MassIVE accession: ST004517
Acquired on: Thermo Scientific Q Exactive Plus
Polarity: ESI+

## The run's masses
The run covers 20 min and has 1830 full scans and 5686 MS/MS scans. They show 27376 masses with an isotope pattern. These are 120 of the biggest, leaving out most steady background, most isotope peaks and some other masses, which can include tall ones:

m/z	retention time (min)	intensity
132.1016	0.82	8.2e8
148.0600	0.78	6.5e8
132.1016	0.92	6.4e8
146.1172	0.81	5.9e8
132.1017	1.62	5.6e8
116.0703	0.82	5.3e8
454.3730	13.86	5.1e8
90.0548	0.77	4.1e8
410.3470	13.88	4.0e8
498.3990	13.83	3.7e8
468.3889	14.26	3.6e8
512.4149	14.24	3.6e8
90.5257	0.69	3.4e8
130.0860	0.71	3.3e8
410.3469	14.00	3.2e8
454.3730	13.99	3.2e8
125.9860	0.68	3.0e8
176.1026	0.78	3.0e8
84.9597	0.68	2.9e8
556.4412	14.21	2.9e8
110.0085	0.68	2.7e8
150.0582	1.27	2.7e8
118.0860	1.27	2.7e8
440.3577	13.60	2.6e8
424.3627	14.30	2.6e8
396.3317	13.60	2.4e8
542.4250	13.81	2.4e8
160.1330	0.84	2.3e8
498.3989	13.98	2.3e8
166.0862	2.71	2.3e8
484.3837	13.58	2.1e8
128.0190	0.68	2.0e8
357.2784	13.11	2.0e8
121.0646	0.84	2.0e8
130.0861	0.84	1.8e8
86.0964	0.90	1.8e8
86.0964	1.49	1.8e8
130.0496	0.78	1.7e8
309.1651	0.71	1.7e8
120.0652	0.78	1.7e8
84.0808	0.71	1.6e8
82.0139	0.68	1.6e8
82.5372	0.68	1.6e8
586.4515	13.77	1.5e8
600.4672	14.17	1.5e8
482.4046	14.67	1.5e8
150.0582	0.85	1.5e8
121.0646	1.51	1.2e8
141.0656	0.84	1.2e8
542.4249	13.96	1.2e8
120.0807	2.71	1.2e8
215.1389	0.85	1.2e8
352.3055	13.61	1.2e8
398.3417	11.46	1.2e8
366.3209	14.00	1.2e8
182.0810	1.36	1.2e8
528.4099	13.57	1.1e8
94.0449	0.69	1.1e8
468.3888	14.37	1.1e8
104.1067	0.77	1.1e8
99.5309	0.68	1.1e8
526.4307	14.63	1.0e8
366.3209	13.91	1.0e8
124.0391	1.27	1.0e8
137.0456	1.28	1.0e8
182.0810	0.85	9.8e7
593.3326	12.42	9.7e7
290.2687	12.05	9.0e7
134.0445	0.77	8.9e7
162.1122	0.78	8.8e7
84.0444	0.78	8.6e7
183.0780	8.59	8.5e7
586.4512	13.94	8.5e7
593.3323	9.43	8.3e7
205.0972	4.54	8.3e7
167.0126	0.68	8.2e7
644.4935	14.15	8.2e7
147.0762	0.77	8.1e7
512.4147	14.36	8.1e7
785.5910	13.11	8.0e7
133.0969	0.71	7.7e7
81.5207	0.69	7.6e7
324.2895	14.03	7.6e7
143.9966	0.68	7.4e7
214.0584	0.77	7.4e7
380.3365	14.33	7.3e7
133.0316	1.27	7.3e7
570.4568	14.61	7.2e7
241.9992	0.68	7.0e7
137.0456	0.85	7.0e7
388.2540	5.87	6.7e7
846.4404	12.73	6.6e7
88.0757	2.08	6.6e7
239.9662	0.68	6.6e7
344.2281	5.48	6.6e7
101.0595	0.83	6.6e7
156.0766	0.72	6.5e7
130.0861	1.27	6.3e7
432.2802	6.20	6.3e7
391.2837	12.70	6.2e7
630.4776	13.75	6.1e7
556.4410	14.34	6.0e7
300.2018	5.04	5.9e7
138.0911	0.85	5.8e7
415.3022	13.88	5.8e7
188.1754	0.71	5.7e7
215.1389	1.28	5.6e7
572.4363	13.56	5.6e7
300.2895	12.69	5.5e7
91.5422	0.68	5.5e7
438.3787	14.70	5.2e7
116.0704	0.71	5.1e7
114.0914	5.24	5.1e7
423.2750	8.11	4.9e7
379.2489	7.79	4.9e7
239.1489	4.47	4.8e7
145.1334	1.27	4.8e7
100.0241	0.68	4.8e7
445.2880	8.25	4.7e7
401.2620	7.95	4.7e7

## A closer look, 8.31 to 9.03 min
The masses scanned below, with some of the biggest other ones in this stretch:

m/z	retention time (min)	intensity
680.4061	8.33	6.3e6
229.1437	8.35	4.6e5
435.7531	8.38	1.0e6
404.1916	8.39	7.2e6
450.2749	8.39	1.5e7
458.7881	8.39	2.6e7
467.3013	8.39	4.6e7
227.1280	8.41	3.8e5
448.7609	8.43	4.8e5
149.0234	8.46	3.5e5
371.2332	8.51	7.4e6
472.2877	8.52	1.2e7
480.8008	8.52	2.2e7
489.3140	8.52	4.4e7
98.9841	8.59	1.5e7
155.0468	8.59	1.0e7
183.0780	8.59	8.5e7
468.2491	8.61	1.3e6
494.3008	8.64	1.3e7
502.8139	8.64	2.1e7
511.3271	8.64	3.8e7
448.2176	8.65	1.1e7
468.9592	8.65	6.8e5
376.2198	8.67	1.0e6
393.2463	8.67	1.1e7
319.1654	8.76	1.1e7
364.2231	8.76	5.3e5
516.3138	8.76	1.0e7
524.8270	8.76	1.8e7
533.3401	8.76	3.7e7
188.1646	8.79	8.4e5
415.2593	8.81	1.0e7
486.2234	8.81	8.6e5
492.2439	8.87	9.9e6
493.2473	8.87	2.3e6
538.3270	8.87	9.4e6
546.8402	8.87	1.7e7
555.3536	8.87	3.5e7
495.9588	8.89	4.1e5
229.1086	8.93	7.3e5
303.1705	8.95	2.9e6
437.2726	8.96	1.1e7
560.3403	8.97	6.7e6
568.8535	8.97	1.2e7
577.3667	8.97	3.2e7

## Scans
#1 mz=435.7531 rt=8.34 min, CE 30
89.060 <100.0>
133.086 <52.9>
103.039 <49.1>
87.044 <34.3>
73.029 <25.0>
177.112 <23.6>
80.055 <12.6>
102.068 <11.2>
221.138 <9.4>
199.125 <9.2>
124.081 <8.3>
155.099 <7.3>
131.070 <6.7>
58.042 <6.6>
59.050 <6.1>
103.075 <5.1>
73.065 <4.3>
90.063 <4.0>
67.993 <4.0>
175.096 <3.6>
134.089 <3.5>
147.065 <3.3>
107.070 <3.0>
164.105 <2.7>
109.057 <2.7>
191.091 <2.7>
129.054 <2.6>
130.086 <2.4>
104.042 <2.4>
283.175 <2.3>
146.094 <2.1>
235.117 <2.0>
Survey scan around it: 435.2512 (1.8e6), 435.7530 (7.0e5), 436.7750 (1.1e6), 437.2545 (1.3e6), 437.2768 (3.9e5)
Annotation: By mass alone: 131.070 C6H11O3+, 103.075 C5H11O2+, 103.039 C4H7O3+, 89.060 C4H9O2+, 87.044 C4H7O2+, 73.029 C3H5O2+, 59.050 C3H7O+. Commonly read as 89.060 (polyethylene glycol unit), though other structures fit. Formula: undetermined. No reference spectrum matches. The spectrum may be mixed.

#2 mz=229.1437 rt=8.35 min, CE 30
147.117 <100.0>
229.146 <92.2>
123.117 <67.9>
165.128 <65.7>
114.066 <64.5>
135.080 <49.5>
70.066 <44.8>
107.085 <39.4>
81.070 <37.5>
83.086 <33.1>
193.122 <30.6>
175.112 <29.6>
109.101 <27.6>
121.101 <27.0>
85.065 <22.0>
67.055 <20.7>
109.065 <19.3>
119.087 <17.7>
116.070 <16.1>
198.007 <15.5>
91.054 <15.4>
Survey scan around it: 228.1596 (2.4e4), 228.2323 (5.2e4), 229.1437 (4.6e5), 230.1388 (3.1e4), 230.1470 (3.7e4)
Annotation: Neutral losses: 2 H2O to 193.122, 3 H2O to 175.112, CH2O2 + H2O to 165.128, C6H10O4 to 83.086. By mass alone: 165.128 C11H17O+, 123.117 C9H15+, 121.101 C9H13+, 109.101 C8H13+, 109.065 C7H9O+, 107.085 C8H11+, 85.065 C5H9O+, 83.086 C6H11+, 81.070 C6H9+, 70.066 C4H8N+, 67.055 C5H7+. Commonly read as 70.066 (proline immonium), though other structures fit. Formula: undetermined. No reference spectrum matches.

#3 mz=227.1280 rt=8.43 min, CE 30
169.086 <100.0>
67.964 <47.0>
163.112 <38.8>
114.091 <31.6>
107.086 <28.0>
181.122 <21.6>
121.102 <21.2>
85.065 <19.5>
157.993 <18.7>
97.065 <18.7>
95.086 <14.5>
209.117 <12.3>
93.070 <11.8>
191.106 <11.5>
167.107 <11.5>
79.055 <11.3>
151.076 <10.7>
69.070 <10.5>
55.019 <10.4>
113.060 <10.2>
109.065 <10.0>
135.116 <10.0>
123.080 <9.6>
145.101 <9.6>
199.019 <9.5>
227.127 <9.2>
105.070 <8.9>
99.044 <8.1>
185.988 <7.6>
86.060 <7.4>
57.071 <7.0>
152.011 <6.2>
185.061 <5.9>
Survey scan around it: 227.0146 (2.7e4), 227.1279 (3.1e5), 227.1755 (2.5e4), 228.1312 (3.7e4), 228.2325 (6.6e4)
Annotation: Likely formula C12H18O4 ([M+H]+, ion C12H19O4+). (p = 0.87).
Fragment ions:
  55.019: C3H3O+
  57.071: C4H9+
  69.070: C5H9+
  79.055: C6H7+
  85.065: C5H9O+
  93.070: C7H9+
  95.086: C7H11+
  97.065: C6H9O+
  99.044: C5H7O2+
  105.070: C8H9+
  107.086: C8H11+
  109.065: C7H9O+
  113.060: C6H9O2+
  121.102: C9H13+
  123.080: C8H11O+
  135.116: C10H15+ (loss of C2H4O4)
  145.101: C11H13+
  151.076: C9H11O2+ (loss of C3H8O2)
  163.112: C11H15O+ (loss of CH2O2 + H2O)
  167.107: C10H15O2+ (loss of C2H4O2)
  169.086: C9H13O3+ (loss of C3H6O)
  181.122: C11H17O2+ (loss of CH2O2)
  191.106: C12H15O2+ (loss of 2 H2O)
  209.117: C12H17O3+ (loss of H2O)
  227.127: C12H19O4+ (precursor)

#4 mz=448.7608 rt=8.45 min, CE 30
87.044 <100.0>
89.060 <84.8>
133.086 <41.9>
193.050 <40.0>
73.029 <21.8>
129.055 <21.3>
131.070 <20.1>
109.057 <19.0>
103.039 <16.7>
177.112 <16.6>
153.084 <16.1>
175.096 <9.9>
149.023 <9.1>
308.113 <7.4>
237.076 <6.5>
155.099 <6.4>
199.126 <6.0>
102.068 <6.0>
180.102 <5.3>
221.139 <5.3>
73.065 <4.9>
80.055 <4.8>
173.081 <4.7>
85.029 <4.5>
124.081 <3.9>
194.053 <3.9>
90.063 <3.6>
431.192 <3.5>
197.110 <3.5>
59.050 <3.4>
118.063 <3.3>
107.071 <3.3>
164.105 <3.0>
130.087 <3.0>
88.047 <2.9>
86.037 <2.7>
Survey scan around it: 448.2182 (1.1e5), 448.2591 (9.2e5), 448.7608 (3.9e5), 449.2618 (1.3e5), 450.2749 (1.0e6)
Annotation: By mass alone: 131.070 C6H11O3+, 129.055 C6H9O3+, 103.039 C4H7O3+, 89.060 C4H9O2+, 87.044 C4H7O2+, 73.029 C3H5O2+. Commonly read as 89.060 (polyethylene glycol unit), though other structures fit. Formula: undetermined. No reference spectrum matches. The spectrum may be mixed.

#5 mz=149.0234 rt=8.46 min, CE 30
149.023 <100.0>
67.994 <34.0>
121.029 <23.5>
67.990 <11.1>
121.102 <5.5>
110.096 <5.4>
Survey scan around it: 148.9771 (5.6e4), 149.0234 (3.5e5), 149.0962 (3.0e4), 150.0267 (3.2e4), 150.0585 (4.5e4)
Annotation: Ion formula probably C8H5O3+.

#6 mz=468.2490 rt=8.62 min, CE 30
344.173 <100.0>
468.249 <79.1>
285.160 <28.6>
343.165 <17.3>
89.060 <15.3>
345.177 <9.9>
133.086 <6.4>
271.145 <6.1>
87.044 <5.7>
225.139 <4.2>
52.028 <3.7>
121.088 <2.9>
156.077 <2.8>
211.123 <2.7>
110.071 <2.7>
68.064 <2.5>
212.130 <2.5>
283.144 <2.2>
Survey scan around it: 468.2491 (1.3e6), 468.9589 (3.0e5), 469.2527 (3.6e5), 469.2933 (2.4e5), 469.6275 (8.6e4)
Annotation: Tentative formulas, best first: C26H34N3O5+ 0.66. Top candidate: [M+H]+ of C26H33N3O5. Under C26H34N3O5+: assigned product ions: 343.165 C19H23N2O4+, 285.160 C17H21N2O2+, 271.145 C16H19N2O2+, 225.139 C15H17N2+, 87.044 C4H7O2+. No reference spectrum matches.

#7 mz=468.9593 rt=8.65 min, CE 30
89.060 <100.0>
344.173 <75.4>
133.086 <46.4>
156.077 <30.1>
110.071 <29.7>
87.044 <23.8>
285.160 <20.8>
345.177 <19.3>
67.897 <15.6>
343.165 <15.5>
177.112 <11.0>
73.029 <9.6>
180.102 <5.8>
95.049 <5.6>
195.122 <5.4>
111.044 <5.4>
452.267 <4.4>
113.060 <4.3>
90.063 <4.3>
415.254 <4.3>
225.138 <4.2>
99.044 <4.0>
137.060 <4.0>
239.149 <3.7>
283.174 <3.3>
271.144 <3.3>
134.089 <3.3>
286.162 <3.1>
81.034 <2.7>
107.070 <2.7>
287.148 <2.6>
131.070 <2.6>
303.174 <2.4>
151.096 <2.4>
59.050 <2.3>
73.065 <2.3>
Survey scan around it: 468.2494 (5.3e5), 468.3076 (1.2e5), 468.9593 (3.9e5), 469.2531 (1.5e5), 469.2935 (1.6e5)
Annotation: By mass alone: 156.077 C6H10N3O2+, 111.044 C6H7O2+, 110.071 C5H8N3+, 95.049 C6H7O+, 89.060 C4H9O2+, 87.044 C4H7O2+, 73.029 C3H5O2+. Commonly read as 110.071 (histidine immonium), 89.060 (polyethylene glycol unit), though other structures fit. Formula: undetermined. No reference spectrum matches. The spectrum may be mixed.

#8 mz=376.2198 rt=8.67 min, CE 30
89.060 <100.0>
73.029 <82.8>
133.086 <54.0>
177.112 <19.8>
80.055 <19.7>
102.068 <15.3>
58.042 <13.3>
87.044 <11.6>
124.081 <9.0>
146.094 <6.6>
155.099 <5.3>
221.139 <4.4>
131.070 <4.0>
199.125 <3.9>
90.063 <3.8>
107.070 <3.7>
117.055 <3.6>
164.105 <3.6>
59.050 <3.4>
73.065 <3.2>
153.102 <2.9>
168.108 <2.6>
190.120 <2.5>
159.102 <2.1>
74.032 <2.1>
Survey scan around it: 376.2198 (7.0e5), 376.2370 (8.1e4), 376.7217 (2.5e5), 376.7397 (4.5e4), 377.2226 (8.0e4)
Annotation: By mass alone: 89.060 C4H9O2+, 87.044 C4H7O2+, 73.029 C3H5O2+. Commonly read as 89.060 (polyethylene glycol unit), though other structures fit. Formula: undetermined. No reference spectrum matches.

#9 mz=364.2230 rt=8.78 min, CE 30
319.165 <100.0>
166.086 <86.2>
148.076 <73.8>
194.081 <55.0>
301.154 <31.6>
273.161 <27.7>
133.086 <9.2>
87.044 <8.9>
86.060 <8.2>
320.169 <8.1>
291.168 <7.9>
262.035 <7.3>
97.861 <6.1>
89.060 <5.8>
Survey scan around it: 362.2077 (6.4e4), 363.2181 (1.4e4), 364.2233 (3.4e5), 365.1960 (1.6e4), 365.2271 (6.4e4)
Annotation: Neutral losses: C2H7N to 319.165, C3H9NO2 to 273.161. Tentative formulas, best first: C19H30N3O4+ 0.88. Top candidate: [M+H]+ of C19H29N3O4. Under C19H30N3O4+: assigned product ions: 319.165 C17H23N2O4+, 301.154 C17H21N2O3+, 273.161 C16H21N2O2+, 194.081 C10H12NO3+, 166.086 C9H12NO2+, 148.076 C9H10NO+, 87.044 C4H7O2+, 86.060 C4H8NO+. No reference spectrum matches.

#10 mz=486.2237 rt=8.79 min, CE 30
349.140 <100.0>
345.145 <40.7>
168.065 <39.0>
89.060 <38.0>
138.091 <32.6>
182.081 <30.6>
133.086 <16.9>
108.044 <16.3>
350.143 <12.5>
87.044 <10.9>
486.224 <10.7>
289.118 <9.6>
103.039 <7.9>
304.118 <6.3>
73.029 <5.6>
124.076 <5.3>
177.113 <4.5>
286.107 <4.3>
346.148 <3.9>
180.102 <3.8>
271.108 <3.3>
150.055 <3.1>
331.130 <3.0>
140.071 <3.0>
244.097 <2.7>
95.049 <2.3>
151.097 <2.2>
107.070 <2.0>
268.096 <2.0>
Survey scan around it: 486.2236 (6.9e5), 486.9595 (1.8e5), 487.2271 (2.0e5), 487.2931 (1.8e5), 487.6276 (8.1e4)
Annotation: Tentative formulas, best first: C25H32N3O7+ 0.55. Top candidate: [M+H]+ of C25H31N3O7. Under C25H32N3O7+: fragment formulas: 349.140 C17H21N2O6+, 345.145 C18H21N2O5+, 304.118 C16H18NO5+, 289.118 C15H17N2O4+, 286.107 C16H16NO4+, 182.081 C9H12NO3+, 168.065 C8H10NO3+, 138.091 C8H12NO+, 124.076 C7H10NO+, 108.044 C6H6NO+, 103.039 C4H7O3+, 87.044 C4H7O2+, 73.029 C3H5O2+. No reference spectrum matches.

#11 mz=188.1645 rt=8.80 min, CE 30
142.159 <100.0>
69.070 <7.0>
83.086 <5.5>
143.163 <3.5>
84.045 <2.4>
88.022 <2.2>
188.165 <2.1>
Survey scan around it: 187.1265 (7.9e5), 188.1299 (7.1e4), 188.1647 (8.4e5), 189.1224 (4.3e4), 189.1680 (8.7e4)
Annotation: Tentatively 2-Aminodecanoic acid, CCCCCCCCC(N)C(=O)O (C10H21NO2, [M+H]+). (p = 0.68).
Candidates for C10H21NO2 [M+H]+, with the chance of each:
  2-Aminodecanoic acid, CCCCCCCCC(N)C(=O)O, p=0.68
  2-amino-8-methylnonanoic acid, CC(C)CCCCCC(N)C(=O)O, p=0.03
  other, p=0.29
Fragment ions:
  69.070: C5H9+
  83.086: C6H11+
  142.159: C9H20N+ (loss of CH2O2)
  188.165: C10H22NO2+ (precursor)

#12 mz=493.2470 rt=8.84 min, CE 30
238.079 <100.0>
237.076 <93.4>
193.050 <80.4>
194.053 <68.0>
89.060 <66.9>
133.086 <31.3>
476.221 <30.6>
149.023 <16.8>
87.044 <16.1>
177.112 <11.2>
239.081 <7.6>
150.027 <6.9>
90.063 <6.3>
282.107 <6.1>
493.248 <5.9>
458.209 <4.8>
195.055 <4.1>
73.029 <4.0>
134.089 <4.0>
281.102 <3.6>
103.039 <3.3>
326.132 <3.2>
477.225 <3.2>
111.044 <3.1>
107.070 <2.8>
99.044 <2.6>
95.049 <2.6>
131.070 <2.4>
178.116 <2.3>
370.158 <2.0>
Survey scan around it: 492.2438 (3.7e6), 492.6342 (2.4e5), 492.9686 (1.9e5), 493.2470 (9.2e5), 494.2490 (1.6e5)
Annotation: Likely formula C22H34O11 ([M+NH4]+, ion C22H38NO11+). What was isolated is the M+1 isotope of that ion. (p = 0.90)

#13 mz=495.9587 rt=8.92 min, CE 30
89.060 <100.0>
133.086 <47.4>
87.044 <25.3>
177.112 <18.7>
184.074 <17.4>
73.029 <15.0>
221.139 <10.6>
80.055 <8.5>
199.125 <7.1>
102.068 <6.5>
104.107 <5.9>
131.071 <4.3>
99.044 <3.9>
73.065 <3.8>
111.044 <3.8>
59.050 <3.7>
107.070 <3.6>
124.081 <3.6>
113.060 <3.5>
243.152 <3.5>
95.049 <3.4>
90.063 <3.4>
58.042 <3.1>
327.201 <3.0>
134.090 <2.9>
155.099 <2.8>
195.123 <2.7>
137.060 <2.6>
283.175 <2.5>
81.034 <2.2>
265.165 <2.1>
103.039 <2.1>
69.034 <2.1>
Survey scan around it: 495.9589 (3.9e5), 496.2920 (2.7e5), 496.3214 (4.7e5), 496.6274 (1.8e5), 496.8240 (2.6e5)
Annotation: By mass alone: 104.107 C5H14NO+, 89.060 C4H9O2+, 87.044 C4H7O2+, 73.029 C3H5O2+. Commonly read as 89.060 (polyethylene glycol unit), though other structures fit. Formula: undetermined. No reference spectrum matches. The spectrum may be mixed.

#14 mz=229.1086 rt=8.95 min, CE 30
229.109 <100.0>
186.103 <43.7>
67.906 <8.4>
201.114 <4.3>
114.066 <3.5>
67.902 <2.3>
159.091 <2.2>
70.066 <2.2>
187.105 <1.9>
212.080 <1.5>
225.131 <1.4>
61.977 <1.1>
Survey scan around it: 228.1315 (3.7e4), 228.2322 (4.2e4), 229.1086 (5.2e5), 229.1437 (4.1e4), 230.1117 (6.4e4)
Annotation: Likely formula C12H12N4O ([M+H]+, ion C12H13N4O+). (p = 0.70).
Candidates for C12H12N4O [M+H]+, with the chance of each:
  CC1(C)CC2(C)OC(=N)C1(C#N)C2(C#N)C#N, p=0.39
  other, p=0.61
Fragment ions:
  70.066: C4H8N+
  114.066: C4H8N3O+
  159.091: C10H11N2+ (loss of C2H2N2O)
  186.103: C11H12N3+ (loss of HNCO)
  201.114: C11H13N4+ (loss of CO)
  229.109: C12H13N4O+ (precursor)

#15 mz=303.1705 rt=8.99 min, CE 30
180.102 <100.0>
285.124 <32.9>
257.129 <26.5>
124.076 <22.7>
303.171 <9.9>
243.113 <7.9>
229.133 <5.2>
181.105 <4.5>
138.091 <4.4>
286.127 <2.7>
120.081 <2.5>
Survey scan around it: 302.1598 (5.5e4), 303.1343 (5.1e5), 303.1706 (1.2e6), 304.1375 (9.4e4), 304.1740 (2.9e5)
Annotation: Ion formula probably C17H23N2O3+. (p = 0.75).
Fragment ions:
  124.076: C7H10NO+
  138.091: C8H12NO+
  180.102: C10H14NO2+
  229.133: C14H17N2O+ (loss of C3H6O2)
  243.113: C14H15N2O2+ (loss of C3H8O)
  257.129: C15H17N2O2+ (loss of C2H6O)
  303.171: C17H23N2O3+ (precursor)

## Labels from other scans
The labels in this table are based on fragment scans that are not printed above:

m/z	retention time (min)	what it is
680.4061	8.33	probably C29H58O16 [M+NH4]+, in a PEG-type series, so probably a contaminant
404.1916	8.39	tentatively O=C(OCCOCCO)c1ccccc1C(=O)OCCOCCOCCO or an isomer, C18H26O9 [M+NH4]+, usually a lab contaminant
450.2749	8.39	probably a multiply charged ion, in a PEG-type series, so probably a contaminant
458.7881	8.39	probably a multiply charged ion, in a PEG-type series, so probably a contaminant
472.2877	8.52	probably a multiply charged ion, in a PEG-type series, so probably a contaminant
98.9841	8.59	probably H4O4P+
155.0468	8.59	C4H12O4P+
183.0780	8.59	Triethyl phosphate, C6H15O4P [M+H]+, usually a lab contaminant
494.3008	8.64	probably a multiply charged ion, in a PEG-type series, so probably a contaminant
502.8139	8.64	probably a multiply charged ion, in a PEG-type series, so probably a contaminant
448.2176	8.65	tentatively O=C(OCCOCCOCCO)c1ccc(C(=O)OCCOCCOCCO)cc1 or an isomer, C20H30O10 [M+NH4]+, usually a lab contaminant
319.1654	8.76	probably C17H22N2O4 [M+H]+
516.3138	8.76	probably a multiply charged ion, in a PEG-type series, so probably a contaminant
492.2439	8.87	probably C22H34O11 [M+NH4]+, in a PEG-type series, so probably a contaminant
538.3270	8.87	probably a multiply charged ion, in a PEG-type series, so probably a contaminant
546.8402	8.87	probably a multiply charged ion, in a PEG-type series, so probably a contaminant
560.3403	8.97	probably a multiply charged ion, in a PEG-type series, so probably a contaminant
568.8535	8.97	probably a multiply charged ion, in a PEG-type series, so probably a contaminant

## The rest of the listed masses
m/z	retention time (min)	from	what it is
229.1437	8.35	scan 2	no label
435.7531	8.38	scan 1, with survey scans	probably an isotope peak of 435.2513
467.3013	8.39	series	likely an ethoxylated polymer, one of a series with steps of C2H4O
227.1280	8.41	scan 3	probably C12H18O4 [M+H]+
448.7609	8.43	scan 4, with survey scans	probably an isotope peak of 448.2593
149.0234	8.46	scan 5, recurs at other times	tentatively C8H5O3+ (perhaps background, or a peak's tail)
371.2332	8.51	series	likely an ethoxylated polymer, one of a series with steps of C2H4O
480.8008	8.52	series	likely an ethoxylated polymer, one of a series with steps of C2H4O
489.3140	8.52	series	likely an ethoxylated polymer, one of a series with steps of C2H4O
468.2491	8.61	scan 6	no label
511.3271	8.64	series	likely an ethoxylated polymer, one of a series with steps of C2H4O
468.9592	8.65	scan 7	no label
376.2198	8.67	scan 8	no label
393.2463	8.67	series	likely an ethoxylated polymer, one of a series with steps of C2H4O
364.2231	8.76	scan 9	no label
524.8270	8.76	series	likely an ethoxylated polymer, one of a series with steps of C2H4O
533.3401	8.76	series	likely an ethoxylated polymer, one of a series with steps of C2H4O
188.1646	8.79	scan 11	tentatively 2-Aminodecanoic acid, C10H21NO2 [M+H]+
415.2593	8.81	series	likely an ethoxylated polymer, one of a series with steps of C2H4O
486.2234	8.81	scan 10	no label
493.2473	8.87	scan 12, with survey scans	probably an isotope peak of 492.2439
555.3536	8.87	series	likely an ethoxylated polymer, one of a series with steps of C2H4O
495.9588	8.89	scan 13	no label
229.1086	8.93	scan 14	probably C12H12N4O [M+H]+
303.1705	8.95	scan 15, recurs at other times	tentatively C17H23N2O3+ (perhaps background, or a peak's tail)
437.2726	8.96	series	likely an ethoxylated polymer, one of a series with steps of C2H4O
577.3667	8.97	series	likely an ethoxylated polymer, one of a series with steps of C2H4O